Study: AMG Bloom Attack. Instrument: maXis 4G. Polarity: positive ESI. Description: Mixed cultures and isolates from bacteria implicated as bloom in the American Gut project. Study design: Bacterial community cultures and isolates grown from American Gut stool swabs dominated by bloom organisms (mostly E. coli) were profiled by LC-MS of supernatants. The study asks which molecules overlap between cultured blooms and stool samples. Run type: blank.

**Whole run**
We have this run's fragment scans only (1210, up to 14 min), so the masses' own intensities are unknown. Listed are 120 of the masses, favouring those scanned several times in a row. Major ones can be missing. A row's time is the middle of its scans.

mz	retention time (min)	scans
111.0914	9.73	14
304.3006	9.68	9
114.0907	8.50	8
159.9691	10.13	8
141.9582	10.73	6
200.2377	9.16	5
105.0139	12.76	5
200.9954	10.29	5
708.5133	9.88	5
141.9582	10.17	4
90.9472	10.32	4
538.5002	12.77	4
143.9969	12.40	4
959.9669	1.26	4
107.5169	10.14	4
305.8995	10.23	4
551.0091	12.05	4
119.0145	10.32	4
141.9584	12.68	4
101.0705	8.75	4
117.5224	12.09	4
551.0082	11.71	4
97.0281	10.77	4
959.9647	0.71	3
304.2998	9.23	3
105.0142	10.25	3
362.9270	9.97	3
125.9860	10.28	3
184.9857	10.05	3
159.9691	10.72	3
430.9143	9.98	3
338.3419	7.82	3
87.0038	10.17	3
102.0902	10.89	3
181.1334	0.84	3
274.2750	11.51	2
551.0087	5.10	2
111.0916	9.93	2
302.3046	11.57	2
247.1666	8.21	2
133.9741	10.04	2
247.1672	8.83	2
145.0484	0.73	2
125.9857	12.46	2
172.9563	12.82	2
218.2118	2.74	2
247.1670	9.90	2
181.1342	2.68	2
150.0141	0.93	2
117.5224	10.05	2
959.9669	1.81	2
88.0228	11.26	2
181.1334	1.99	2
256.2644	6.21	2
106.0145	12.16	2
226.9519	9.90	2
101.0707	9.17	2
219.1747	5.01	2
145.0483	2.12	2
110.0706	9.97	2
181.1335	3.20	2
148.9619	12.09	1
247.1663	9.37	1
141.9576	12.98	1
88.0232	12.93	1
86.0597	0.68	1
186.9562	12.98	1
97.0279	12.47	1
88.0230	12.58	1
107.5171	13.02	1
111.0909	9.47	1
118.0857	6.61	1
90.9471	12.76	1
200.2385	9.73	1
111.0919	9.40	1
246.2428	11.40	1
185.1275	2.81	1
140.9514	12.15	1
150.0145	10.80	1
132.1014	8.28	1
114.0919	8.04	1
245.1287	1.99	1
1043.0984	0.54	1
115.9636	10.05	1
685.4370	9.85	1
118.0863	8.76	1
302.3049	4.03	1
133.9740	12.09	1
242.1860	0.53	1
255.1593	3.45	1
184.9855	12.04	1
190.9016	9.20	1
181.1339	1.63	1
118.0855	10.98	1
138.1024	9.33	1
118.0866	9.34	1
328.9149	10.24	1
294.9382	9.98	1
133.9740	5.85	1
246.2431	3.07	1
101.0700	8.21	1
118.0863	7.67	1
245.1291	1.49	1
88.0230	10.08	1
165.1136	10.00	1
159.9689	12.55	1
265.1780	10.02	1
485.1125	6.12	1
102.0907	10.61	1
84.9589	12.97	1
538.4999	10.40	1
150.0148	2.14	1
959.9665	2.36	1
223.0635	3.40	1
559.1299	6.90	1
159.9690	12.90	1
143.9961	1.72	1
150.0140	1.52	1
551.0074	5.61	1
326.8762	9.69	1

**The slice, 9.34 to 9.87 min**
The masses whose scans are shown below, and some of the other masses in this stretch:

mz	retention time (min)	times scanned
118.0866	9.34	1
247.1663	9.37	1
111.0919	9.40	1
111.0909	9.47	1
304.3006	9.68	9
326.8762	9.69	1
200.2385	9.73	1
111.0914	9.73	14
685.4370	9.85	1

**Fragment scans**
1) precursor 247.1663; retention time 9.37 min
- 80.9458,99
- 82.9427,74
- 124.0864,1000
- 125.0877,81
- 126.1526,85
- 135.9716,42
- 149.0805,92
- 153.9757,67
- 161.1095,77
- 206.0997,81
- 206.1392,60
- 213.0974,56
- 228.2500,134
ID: Ion formula C12H19N6+; adduct and structure open. This scan alone may not settle the call. Estimated probability 0.97.

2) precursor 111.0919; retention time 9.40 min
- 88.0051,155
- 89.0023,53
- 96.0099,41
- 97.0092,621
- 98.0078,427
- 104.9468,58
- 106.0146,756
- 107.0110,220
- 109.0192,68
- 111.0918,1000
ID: Ion formula probably C6H11N2+. This scan alone may not settle the call. Much of the strong signal is not assigned to this ion.

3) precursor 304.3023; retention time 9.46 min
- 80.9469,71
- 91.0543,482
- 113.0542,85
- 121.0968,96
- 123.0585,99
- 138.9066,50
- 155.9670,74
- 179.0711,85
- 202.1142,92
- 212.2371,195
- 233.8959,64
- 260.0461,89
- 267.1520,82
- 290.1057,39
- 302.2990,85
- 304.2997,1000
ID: [M]+ of C21H38N; a weak lead is Benzododecinium, CCCCCCCCCCCC[N+](C)(C)Cc1ccccc1 or something close to it.

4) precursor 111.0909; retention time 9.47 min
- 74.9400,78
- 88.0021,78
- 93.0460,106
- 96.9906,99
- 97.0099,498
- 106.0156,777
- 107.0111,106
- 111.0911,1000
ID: Ion formula probably C6H11N2+.

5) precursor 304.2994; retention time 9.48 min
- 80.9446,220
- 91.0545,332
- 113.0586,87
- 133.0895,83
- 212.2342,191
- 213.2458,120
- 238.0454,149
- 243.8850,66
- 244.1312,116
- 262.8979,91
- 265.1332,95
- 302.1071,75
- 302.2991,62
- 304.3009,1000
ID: Benzododecinium, CCCCCCCCCCCC[N+](C)(C)Cc1ccccc1 or a close isomer (C21H38N, [M]+).

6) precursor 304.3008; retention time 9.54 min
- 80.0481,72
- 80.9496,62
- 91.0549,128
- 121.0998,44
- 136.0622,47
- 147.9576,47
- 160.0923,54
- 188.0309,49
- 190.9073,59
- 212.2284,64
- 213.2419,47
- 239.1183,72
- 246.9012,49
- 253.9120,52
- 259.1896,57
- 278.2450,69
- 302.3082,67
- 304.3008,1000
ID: Ion formula C21H38N+; adduct and structure open. This scan alone may not settle the call.

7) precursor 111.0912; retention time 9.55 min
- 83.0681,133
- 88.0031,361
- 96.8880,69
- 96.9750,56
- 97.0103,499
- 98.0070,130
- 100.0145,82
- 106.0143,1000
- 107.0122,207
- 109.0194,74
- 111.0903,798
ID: Ion formula probably C6H11N2+. This scan alone may not settle the call. Much of the strong signal is not assigned to this ion.

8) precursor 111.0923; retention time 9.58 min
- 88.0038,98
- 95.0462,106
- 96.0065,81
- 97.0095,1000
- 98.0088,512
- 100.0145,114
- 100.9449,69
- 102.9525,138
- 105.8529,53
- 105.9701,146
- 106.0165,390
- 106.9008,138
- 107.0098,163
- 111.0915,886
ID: Ion formula C6H11N2+; adduct and structure open. This scan alone may not settle the call. Much of the strong signal is not assigned to this ion.

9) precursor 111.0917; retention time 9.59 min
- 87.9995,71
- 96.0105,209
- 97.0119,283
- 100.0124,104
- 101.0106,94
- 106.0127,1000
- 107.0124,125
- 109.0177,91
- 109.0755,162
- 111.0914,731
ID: Ion formula probably C6H11N2+.

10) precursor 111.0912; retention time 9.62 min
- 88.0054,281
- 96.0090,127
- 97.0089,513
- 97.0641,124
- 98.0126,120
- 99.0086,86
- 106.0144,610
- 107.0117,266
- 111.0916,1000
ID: Ion formula probably C6H11N2+. Much of the strong signal is not assigned to this ion.

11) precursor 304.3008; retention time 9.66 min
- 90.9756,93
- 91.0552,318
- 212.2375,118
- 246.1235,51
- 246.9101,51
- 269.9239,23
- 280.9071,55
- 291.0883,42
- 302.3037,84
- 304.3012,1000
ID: [M]+ of C21H38N; probably Benzododecinium, CCCCCCCCCCCC[N+](C)(C)Cc1ccccc1 or a near isomer. Estimated probability 0.89. Class: Benzene and substituted derivatives. This scan alone may not settle the call.
Possible structures for C21H38N [M]+ (probability):
Benzododecinium, CCCCCCCCCCCC[N+](C)(C)Cc1ccccc1 0.36
other 0.64

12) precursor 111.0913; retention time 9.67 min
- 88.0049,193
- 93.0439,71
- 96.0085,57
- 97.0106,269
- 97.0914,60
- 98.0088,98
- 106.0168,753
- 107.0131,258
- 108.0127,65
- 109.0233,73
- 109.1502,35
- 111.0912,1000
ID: Ion formula probably C6H11N2+. This scan alone may not settle the call.

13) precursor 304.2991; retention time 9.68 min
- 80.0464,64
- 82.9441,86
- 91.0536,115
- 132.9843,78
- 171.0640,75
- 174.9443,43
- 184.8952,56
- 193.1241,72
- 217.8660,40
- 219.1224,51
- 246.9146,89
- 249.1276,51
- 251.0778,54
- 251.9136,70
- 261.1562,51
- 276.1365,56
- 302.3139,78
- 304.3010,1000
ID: Ion formula C21H38N+; adduct and structure open. This scan alone may not settle the call.

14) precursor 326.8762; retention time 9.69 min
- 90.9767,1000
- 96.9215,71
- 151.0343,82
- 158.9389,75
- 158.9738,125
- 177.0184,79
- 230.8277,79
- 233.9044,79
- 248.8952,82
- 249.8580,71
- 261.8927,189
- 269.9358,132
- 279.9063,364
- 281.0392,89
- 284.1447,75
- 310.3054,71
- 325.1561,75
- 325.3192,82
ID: Reads as inorganic or metal-containing ion. This scan alone may not settle the call. Estimated probability 0.69.

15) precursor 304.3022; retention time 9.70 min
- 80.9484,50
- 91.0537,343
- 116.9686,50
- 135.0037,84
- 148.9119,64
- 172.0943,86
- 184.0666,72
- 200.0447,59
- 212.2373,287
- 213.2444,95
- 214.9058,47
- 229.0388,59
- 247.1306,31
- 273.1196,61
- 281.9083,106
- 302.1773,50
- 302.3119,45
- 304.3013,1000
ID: Benzododecinium, CCCCCCCCCCCC[N+](C)(C)Cc1ccccc1 or a close isomer (C21H38N, [M]+).

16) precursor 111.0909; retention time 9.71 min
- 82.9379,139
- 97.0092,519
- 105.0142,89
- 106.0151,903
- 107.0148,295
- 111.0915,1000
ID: Ion formula probably C6H11N2+. Much of the strong signal is not assigned to this ion.

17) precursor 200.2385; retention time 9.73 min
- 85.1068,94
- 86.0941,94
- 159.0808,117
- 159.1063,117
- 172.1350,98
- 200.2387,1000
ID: Ion formula probably C13H30N+. This scan alone may not settle the call.

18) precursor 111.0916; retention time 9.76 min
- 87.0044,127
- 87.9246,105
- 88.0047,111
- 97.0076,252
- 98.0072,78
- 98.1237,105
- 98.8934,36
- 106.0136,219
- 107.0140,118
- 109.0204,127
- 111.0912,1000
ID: Ion formula probably C6H11N2+. This scan alone may not settle the call.

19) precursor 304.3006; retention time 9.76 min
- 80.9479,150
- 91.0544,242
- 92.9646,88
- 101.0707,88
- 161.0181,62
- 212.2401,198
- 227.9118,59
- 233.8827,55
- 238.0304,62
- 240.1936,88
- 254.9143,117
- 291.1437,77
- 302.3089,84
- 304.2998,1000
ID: [M]+ of C21H38N; a weak lead is Benzododecinium, CCCCCCCCCCCC[N+](C)(C)Cc1ccccc1 or something close to it.

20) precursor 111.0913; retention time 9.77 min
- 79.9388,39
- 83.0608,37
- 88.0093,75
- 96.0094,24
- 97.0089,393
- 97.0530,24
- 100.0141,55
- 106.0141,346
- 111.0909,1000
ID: Ion formula probably C6H11N2+. This scan alone may not settle the call.

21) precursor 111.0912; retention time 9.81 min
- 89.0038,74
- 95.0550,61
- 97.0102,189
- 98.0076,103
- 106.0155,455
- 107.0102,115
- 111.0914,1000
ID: Ion formula probably C6H11N2+.

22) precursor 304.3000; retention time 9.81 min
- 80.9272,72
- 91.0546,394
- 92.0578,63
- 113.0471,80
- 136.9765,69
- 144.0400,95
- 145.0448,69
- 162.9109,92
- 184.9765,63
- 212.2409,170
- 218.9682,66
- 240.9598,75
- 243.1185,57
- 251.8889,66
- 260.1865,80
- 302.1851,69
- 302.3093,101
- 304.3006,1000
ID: Ion formula probably C21H38N+.

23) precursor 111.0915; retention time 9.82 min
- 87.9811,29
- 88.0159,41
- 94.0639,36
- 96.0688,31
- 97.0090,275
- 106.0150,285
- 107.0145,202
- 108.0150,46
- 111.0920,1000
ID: Mass differences fit NH3 to 94.0639. Ion formula probably C6H11N2+. This scan alone may not settle the call.

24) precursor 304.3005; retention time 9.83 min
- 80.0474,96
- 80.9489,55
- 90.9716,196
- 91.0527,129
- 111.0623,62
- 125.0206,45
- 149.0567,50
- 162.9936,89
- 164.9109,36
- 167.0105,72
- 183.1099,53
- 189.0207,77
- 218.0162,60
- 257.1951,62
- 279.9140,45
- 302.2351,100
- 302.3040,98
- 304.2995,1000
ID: Ion formula probably C21H38N+. This scan alone may not settle the call.

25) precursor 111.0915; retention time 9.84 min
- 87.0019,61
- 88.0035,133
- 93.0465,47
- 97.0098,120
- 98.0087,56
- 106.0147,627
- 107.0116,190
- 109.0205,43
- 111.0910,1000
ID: Ion formula probably C6H11N2+.

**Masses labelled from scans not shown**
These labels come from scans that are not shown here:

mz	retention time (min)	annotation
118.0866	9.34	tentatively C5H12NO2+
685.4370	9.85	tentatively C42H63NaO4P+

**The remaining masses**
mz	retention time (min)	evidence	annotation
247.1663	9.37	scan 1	probably C12H19N6+
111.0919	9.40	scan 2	tentatively C6H11N2+ (the spectrum may be mixed)
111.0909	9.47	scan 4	tentatively C6H11N2+
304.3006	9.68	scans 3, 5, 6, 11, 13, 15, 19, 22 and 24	likely Benzododecinium or an isomer, C21H38N [M]+, usually a lab contaminant
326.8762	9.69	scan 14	probably an inorganic or metal-containing ion
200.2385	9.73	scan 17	tentatively C13H30N+
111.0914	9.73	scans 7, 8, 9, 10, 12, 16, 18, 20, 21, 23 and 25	tentatively C6H11N2+ (the spectrum may be mixed)